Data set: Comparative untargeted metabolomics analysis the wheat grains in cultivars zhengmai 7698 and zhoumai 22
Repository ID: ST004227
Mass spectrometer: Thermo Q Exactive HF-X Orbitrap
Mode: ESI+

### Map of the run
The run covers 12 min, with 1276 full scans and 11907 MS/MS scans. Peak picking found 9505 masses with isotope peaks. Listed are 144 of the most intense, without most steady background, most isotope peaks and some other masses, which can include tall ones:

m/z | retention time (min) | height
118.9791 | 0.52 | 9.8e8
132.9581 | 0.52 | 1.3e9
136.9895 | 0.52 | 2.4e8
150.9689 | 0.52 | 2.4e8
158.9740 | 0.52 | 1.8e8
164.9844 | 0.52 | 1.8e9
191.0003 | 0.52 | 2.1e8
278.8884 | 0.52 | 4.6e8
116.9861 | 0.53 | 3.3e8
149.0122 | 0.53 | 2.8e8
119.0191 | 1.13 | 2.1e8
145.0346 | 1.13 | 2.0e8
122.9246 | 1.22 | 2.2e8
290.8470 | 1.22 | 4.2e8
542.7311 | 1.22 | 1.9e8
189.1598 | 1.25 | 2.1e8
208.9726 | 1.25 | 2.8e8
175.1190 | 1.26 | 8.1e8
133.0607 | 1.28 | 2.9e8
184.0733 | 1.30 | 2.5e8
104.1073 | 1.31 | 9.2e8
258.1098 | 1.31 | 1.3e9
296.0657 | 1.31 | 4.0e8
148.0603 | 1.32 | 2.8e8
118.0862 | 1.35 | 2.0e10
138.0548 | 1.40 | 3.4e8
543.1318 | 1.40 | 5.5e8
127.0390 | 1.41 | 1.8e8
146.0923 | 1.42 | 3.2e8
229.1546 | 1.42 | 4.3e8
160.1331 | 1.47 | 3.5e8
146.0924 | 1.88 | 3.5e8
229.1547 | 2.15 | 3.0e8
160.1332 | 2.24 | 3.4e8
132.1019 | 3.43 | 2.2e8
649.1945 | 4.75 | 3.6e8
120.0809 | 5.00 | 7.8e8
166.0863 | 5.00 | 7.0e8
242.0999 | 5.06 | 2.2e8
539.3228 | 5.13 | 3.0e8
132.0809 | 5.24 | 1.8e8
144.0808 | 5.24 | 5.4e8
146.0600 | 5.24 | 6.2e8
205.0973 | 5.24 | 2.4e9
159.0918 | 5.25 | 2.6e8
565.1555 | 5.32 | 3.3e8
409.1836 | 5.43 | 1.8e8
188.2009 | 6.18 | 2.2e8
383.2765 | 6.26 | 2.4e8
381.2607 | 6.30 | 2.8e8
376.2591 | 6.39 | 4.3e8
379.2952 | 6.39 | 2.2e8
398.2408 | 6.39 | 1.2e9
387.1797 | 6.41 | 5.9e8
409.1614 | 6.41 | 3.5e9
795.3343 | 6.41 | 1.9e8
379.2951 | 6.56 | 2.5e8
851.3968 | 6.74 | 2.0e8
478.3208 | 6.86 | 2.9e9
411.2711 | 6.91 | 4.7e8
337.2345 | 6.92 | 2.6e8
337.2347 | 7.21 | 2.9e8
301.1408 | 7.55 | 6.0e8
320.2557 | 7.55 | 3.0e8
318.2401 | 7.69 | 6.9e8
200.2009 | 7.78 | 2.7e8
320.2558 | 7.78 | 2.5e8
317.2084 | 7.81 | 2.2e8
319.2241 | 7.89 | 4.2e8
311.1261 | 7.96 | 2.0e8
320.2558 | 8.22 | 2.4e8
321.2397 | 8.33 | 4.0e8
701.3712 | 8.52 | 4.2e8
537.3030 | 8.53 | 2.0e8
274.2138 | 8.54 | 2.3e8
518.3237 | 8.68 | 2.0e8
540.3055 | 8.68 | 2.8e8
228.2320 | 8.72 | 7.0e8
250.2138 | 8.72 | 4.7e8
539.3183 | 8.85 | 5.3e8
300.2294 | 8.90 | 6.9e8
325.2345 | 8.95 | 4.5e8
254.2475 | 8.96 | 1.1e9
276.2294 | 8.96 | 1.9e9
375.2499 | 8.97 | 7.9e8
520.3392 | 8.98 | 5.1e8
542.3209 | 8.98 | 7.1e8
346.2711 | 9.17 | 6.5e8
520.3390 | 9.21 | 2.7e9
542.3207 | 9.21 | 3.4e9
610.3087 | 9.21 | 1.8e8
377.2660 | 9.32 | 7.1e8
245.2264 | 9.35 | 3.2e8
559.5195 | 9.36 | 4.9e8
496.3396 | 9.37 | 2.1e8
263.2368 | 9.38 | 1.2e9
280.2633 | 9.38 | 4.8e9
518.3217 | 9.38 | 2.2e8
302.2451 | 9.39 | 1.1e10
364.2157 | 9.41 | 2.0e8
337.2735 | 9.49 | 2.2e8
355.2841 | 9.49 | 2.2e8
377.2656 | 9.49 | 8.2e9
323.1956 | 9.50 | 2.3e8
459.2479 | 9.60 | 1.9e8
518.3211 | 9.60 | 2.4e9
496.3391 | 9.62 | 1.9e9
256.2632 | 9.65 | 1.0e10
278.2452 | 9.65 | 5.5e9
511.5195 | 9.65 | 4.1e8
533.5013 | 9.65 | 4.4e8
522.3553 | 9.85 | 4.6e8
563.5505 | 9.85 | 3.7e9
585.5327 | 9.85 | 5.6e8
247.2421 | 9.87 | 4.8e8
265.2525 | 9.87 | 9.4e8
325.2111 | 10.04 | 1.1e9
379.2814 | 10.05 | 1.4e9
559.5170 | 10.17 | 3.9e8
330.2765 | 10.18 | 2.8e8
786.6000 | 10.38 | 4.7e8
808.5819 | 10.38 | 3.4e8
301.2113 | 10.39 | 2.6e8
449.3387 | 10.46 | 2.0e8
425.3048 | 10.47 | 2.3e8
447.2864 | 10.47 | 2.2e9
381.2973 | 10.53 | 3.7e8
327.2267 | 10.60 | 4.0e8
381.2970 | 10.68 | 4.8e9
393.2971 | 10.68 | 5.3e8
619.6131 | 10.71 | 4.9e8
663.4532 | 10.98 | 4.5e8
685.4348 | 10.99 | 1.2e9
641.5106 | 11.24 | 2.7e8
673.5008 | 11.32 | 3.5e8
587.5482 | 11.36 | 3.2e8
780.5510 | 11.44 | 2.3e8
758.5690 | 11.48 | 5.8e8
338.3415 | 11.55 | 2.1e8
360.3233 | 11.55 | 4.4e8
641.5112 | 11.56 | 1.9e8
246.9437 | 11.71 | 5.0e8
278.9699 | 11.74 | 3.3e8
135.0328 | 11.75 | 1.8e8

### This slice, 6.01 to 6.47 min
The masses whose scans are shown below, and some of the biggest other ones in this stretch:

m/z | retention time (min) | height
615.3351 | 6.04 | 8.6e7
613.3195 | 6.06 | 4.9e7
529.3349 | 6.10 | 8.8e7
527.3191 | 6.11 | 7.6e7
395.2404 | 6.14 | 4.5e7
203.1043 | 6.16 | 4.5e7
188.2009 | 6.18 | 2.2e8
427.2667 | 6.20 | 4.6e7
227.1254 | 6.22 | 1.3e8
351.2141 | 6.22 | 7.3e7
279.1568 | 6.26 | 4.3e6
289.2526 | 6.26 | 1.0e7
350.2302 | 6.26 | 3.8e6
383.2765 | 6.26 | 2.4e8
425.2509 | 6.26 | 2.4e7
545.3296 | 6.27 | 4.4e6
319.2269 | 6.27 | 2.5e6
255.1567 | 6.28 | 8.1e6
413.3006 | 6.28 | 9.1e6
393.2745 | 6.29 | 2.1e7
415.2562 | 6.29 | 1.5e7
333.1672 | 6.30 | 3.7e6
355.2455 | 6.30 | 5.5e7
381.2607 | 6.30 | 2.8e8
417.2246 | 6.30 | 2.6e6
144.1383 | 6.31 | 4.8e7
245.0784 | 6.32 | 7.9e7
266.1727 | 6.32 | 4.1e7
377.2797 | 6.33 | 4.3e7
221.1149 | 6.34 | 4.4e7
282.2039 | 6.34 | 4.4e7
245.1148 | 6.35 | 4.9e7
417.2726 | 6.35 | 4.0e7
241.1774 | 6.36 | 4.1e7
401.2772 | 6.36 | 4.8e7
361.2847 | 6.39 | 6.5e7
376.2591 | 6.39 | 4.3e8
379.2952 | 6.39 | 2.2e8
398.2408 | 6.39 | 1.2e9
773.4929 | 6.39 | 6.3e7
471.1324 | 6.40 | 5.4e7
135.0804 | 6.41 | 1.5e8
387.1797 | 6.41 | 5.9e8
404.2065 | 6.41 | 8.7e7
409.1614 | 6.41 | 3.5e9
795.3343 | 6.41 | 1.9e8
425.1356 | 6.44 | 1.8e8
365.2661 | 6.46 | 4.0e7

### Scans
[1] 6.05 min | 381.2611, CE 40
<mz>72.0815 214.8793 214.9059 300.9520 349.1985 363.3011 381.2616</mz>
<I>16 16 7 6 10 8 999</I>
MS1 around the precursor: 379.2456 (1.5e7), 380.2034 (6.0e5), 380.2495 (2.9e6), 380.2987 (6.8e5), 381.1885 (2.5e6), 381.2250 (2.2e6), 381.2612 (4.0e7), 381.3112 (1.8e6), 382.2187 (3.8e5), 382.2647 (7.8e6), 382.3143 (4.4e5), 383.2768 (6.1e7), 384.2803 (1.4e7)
Ion formula probably C20H38NaO5+. A better scan would help confirm this.

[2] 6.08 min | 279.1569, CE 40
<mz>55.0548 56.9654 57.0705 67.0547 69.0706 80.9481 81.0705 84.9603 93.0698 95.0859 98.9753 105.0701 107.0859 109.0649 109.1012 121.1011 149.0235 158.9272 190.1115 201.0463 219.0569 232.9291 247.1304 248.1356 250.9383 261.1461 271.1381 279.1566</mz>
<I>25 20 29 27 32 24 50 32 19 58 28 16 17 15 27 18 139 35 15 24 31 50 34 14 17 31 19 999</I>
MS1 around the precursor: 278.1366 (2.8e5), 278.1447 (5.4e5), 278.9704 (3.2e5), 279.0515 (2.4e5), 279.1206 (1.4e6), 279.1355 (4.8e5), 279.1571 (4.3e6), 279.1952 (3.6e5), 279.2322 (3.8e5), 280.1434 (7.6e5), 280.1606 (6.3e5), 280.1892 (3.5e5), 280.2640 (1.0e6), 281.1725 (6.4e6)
Ion formula probably C14H24NaO4+.

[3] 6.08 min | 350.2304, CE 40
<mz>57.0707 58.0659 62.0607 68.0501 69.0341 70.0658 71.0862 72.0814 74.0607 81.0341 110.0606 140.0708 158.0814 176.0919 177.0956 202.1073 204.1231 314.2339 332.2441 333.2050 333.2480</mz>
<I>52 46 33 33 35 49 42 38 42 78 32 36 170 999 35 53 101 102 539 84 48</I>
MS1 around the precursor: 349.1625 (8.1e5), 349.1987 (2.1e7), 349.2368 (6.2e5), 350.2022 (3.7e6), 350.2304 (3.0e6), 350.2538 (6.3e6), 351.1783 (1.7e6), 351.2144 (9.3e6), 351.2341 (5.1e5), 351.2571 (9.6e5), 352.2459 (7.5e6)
Ion formula probably C18H33NNaO4+. This ion alone may not settle the call. Estimated probability 0.68. The spectrum may be mixed.
Assigned peaks: 57.0707 C4H9+; 58.0659 C3H8N+; 70.0658 C4H8N+; 71.0862 C5H11+; 74.0607 C3H8NO+; 81.0341 C5H5O+; 158.0814 C7H12NO3+ (loss of C11H21NaO); 176.0919 C7H14NO4+ (loss of C11H19Na); 202.1073 C9H16NO4+ (loss of C9H17Na); 204.1231 C9H18NO4+ (loss of C9H15Na); 314.2339 C17H32NO4+ (loss of CHNa); 333.2050 C18H30NaO4+ (loss of NH3)

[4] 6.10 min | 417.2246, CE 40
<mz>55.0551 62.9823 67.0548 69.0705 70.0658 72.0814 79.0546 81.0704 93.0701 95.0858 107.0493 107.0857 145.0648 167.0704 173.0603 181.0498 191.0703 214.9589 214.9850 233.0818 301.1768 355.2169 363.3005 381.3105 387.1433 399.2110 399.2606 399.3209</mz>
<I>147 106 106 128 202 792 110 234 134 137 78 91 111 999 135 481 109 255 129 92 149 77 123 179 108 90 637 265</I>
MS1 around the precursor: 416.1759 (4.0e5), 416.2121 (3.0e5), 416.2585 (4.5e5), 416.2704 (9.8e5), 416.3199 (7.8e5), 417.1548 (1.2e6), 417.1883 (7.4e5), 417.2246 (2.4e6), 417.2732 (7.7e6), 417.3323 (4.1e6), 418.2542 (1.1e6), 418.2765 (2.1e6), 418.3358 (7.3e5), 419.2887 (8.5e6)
By mass alone: 107.0857 C8H11+, 107.0493 C7H7O+, 95.0858 C7H11+, 93.0701 C7H9+, 81.0704 C6H9+, 79.0546 C6H7+, 72.0814 C4H10N+, 70.0658 C4H8N+, 69.0705 C5H9+, 67.0548 C5H7+, 55.0551 C4H7+. The spectrum may be mixed.

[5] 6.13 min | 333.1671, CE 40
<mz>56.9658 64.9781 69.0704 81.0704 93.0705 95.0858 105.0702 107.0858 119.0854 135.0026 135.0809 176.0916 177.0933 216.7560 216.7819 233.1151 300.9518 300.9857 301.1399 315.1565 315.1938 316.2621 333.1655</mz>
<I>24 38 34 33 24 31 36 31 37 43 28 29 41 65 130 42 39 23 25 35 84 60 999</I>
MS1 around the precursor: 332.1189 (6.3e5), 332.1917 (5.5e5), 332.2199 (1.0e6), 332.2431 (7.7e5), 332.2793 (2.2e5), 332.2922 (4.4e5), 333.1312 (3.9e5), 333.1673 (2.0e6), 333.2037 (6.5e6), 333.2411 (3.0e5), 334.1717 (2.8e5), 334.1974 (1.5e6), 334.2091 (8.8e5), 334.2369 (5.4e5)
Ion formula probably C17H26NaO5+. A better scan would help confirm this. The spectrum may be mixed.

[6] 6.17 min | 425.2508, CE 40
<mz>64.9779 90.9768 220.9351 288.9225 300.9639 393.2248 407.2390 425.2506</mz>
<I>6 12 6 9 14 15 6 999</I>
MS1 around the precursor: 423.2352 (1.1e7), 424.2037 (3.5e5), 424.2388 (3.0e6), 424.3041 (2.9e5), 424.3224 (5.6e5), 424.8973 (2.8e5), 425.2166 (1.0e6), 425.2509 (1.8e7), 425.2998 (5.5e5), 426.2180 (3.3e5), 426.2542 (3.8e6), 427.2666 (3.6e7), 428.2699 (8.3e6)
Ion formula probably C21H38NaO7+. A better scan would help confirm this.

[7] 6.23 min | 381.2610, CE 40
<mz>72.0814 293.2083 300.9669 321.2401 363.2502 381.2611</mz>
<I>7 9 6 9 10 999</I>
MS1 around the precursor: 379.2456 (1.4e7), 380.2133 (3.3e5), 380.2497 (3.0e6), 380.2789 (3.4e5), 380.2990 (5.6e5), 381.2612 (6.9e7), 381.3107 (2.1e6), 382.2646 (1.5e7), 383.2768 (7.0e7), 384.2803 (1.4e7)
Ion formula probably C20H38NaO5+. A better scan would help confirm this. Estimated probability 0.78.
Assigned peaks: 293.2083 C16H30NaO3+ (loss of C4H8O2); 321.2401 C18H34NaO3+ (loss of C2H4O2); 363.2502 C20H36NaO4+ (loss of H2O); 381.2611 precursor

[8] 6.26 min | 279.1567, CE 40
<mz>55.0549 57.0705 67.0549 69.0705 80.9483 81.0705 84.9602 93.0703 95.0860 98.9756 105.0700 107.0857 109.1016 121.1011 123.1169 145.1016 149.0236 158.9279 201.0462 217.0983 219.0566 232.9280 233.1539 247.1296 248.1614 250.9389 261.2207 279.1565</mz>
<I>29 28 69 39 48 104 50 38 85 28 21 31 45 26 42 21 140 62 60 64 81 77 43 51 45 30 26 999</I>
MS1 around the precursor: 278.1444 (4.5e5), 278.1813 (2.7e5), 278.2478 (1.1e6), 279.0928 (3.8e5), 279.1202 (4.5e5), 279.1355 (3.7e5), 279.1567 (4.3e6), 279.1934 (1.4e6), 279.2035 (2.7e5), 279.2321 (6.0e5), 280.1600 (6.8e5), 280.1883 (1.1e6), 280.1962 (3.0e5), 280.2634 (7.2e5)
Ion formula probably C14H24NaO4+. The call may need more than this one scan.

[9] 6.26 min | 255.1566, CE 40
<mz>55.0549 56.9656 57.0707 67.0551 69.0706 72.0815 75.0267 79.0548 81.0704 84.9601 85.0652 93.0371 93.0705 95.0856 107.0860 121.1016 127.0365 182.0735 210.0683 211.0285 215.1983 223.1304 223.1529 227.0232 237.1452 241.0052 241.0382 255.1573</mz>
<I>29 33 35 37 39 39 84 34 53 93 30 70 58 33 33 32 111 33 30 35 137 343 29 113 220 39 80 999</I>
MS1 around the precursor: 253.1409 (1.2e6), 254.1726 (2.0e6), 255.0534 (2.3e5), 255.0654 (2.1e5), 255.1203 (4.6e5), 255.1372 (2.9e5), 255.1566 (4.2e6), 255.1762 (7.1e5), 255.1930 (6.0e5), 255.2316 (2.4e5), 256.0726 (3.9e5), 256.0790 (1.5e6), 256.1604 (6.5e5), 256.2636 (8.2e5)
The ion is C12H24NaO4+. This ion alone may not settle the call.

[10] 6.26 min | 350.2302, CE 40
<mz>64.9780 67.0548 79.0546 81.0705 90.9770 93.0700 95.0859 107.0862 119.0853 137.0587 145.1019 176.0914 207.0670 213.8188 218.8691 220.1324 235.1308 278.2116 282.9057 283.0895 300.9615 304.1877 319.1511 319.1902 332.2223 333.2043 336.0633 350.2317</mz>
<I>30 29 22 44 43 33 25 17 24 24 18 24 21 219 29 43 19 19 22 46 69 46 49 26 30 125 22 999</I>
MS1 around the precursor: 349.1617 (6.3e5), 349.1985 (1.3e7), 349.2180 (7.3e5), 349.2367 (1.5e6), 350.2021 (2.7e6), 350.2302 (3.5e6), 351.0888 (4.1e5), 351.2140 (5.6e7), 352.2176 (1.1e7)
Ion formula probably C18H33NNaO4+.

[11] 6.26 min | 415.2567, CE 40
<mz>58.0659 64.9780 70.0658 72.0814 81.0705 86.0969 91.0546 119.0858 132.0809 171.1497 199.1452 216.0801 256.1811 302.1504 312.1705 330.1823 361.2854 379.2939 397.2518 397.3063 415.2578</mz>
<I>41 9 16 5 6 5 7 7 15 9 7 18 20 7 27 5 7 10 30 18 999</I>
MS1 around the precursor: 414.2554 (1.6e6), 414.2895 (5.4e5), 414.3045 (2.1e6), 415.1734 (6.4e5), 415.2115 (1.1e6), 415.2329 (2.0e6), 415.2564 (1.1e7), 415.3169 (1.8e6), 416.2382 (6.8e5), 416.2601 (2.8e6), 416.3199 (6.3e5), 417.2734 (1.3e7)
Likely formula C22H36N2O4 ([M+Na]+, ion C22H36N2NaO4+). This ion alone may not settle the call. Estimated probability 0.79.
Assigned peaks: 58.0659 C3H8N+; 70.0658 C4H8N+; 72.0814 C4H10N+; 81.0705 C6H9+; 86.0969 C5H12N+; 91.0546 C7H7+; 119.0858 C9H11+; 132.0809 C9H10N+; 171.1497 C9H19N2O+; 199.1452 C10H19N2O2+; 256.1811 C16H25NaO+•; 302.1504 C16H23NaO4+•; 312.1705 C18H25NaO3+•; 415.2578 precursor

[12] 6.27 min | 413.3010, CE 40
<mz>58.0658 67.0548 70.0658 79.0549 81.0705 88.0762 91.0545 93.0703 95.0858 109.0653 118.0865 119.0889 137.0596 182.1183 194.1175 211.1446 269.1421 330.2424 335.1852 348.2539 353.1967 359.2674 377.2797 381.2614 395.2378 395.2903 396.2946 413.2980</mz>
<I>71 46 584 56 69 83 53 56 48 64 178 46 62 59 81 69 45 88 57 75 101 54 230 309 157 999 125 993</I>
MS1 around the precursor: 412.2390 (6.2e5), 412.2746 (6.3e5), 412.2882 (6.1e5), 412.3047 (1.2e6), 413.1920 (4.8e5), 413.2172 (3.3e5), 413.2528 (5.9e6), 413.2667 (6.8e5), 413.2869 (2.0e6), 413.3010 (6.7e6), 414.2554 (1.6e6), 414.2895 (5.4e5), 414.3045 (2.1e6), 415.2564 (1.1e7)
Likely formula C22H40N2O5 ([M+H]+, ion C22H41N2O5+). Estimated probability 0.76. The spectrum may be mixed.
Assigned peaks: 58.0658 C3H8N+; 67.0548 C5H7+; 70.0658 C4H8N+; 79.0549 C6H7+; 81.0705 C6H9+; 88.0762 C4H10NO+; 91.0545 C7H7+; 93.0703 C7H9+; 95.0858 C7H11+; 109.0653 C7H9O+; 118.0865 C5H12NO2+; 137.0596 C8H9O2+; 182.1183 C10H16NO2+; 194.1175 C11H16NO2+; 211.1446 C11H19N2O2+; 330.2424 C21H32NO2+; 348.2539 C21H34NO3+; 377.2797 C22H37N2O3+ (loss of 2 H2O); 395.2903 C22H39N2O4+ (loss of H2O); 413.2980 precursor

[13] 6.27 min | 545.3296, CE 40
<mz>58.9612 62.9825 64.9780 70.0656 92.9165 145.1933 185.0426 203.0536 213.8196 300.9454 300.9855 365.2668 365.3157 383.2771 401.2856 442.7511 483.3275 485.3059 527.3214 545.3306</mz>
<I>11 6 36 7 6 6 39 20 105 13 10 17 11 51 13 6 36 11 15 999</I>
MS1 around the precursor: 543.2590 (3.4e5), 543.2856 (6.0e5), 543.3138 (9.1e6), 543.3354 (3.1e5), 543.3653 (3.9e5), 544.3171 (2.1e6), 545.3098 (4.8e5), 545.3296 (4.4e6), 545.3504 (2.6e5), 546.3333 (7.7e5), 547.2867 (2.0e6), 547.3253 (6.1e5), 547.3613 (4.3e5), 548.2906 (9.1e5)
Mass differences fit H2O to 527.3214, C6H10O5 to 383.2771, C6H12O6 to 365.2668. By mass alone: 70.0656 C4H8N+.

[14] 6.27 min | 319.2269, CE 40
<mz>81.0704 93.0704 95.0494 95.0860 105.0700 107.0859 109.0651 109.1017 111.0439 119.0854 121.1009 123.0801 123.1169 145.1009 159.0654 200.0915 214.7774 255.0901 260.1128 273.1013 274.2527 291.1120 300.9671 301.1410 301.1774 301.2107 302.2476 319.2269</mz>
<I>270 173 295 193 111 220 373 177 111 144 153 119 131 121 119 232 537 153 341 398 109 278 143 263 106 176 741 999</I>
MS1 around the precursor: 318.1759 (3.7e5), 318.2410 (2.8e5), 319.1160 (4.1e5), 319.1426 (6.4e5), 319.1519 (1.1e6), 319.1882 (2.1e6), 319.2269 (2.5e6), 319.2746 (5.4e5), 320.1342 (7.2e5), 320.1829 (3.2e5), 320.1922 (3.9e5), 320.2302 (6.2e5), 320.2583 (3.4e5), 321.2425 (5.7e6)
The ion is C20H31O3+. This ion alone may not settle the call. The spectrum may be mixed.

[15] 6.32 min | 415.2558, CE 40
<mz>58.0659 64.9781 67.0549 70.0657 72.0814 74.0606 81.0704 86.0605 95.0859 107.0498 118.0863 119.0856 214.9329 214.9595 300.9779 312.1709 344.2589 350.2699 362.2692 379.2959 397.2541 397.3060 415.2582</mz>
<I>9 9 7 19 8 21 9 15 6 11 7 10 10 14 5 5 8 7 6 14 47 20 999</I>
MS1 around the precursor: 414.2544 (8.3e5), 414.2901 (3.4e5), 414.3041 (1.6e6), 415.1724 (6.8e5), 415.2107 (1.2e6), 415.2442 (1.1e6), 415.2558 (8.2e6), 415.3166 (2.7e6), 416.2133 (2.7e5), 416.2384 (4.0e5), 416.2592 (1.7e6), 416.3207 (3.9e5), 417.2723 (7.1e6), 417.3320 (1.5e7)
Likely formula C22H36N2O4 ([M+Na]+, ion C22H36N2NaO4+). This ion alone may not settle the call. Estimated probability 0.78.
Assigned peaks: 58.0659 C3H8N+; 67.0549 C5H7+; 70.0657 C4H8N+; 72.0814 C4H10N+; 74.0606 C3H8NO+; 81.0704 C6H9+; 86.0605 C4H8NO+; 95.0859 C7H11+; 107.0498 C7H7O+; 118.0863 C5H12NO2+; 119.0856 C9H11+; 312.1709 C18H25NaO3+•; 344.2589 C22H34NO2+ (loss of H2NNaO2); 350.2699 C21H36NO3+ (loss of CNNaO); 362.2692 C22H36NO3+ (loss of NNaO); 415.2582 precursor

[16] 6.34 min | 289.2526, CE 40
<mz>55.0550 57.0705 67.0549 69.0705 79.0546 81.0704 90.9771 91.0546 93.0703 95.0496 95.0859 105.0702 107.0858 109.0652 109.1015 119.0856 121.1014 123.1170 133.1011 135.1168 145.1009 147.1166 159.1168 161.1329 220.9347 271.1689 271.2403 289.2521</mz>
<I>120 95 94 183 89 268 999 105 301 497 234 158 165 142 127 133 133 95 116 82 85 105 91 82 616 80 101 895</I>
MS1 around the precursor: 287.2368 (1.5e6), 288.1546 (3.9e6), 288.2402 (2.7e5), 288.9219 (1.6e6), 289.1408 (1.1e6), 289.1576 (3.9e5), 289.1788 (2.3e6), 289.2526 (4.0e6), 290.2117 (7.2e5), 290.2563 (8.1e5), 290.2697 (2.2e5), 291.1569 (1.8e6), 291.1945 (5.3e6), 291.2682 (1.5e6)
The ion is C20H33O+. Estimated probability 1.00. The spectrum may be mixed.
Assigned peaks: 55.0550 C4H7+; 57.0705 C4H9+; 67.0549 C5H7+; 69.0705 C5H9+; 79.0546 C6H7+; 81.0704 C6H9+; 91.0546 C7H7+ (loss of C13H26O); 93.0703 C7H9+ (loss of C13H24O); 95.0496 C6H7O+ (loss of C14H26); 95.0859 C7H11+ (loss of C13H22O); 105.0702 C8H9+ (loss of C12H24O); 107.0858 C8H11+ (loss of C12H22O); 109.0652 C7H9O+ (loss of C13H24); 109.1015 C8H13+ (loss of C12H20O); 119.0856 C9H11+ (loss of C11H22O); 121.1014 C9H13+ (loss of C11H20O); 123.1170 C9H15+ (loss of C11H18O); 133.1011 C10H13+ (loss of C10H20O); 135.1168 C10H15+ (loss of C10H18O); 145.1009 C11H13+ (loss of C9H20O); 147.1166 C11H15+ (loss of C9H18O); 159.1168 C12H15+ (loss of C8H18O); 161.1329 C12H17+ (loss of C8H16O); 289.2521 precursor

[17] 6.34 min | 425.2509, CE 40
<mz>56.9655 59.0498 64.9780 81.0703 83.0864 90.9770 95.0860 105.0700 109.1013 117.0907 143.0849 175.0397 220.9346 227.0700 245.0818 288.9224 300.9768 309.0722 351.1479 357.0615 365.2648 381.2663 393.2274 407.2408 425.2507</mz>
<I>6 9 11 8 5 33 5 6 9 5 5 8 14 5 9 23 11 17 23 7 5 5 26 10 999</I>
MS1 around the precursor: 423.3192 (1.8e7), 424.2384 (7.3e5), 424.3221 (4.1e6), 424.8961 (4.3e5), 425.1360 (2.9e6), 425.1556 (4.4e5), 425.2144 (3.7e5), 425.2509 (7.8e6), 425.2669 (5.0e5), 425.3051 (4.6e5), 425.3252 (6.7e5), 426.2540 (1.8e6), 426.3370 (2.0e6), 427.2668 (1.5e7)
Likely formula C21H38O7 ([M+Na]+, ion C21H38NaO7+).

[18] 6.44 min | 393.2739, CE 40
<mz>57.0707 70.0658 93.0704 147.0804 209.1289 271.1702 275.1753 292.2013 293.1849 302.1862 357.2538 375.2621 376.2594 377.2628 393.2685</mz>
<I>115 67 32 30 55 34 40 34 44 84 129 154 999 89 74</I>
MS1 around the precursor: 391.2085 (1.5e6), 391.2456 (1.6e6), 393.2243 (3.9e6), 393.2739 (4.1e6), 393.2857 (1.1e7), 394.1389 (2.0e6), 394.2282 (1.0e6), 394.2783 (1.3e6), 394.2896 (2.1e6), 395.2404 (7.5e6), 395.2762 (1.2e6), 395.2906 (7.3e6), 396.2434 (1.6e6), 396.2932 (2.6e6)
Comes out with scan 11, and together they fit one molecule, C22H36N2O4, as [M+Na]+ there and [M+H]+ here. The ion is then C22H37N2O4+.

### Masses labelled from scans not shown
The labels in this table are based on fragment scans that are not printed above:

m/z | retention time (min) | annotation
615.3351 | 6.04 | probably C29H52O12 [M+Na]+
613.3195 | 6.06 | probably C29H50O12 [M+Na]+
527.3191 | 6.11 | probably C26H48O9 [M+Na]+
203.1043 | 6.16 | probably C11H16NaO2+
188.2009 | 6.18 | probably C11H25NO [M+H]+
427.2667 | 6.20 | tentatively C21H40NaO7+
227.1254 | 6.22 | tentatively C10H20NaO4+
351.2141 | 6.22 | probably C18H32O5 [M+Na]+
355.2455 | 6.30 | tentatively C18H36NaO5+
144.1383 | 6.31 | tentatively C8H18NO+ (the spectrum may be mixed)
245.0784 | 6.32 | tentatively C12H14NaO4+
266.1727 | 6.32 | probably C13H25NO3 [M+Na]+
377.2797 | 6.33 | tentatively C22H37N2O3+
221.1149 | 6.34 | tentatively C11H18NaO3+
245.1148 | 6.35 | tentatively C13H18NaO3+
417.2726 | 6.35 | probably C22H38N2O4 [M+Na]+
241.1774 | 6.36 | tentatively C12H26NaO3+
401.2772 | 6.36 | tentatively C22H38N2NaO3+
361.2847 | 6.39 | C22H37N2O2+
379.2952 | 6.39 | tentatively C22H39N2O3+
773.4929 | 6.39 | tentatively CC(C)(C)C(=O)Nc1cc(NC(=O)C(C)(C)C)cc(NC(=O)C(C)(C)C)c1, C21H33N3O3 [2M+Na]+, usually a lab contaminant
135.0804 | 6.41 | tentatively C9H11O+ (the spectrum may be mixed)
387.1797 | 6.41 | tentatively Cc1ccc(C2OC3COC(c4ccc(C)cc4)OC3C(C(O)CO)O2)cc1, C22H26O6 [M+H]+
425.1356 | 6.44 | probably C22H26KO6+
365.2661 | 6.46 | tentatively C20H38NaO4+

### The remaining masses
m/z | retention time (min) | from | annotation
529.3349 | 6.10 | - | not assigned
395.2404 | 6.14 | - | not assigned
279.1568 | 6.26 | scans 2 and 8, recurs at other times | tentatively C14H24NaO4+ (perhaps background, or a peak's tail)
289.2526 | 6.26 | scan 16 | C20H33O+ (the spectrum may be mixed)
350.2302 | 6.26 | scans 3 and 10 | tentatively C18H33NNaO4+ (the spectrum may be mixed)
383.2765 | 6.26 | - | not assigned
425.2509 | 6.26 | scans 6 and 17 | probably C21H38O7 [M+Na]+
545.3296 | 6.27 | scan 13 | not assigned
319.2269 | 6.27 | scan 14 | probably C20H31O3+ (the spectrum may be mixed)
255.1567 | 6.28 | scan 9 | probably C12H24NaO4+
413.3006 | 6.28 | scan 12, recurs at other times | probably C22H40N2O5 [M+H]+ (the spectrum may be mixed) (perhaps background, or a peak's tail)
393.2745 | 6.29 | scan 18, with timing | probably [M+H]+ of the molecule that gives 415.2562 (C22H36N2O4)
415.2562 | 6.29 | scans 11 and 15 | probably C22H36N2O4 [M+Na]+
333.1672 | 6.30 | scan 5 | tentatively C17H26NaO5+ (the spectrum may be mixed)
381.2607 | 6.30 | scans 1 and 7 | tentatively C20H38NaO5+
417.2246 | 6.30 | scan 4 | not assigned
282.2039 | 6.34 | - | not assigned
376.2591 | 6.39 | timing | probably [M+H]+ of the molecule that gives 773.4929 (C21H33N3O3), usually a lab contaminant
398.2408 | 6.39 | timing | probably [M+Na]+ of the molecule that gives 773.4929 (C21H33N3O3), usually a lab contaminant
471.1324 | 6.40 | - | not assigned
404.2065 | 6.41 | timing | probably [M+NH4]+ of the molecule that gives 387.1797 (C22H26O6)
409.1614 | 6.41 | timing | probably [M+Na]+ of the molecule that gives 387.1797 (C22H26O6)
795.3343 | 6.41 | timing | probably [2M+Na]+ of the molecule that gives 387.1797 (C22H26O6)

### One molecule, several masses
- At 6.29 min, 2 masses probably come from one molecule, C22H36N2O4: 415.2562 [M+Na]+ and 393.2745 [M+H]+.
- At 6.39 min, 3 masses probably come from one molecule, tentatively CC(C)(C)C(=O)Nc1cc(NC(=O)C(C)(C)C)cc(NC(=O)C(C)(C)C)c1 (C21H33N3O3), usually a lab contaminant: 773.4929 [2M+Na]+, 376.2591 [M+H]+ and 398.2408 [M+Na]+.
- At 6.41 min, 4 masses probably come from one molecule, tentatively Cc1ccc(C2OC3COC(c4ccc(C)cc4)OC3C(C(O)CO)O2)cc1 (C22H26O6): 387.1797 [M+H]+, 409.1614 [M+Na]+, 404.2065 [M+NH4]+ and 795.3343 [2M+Na]+.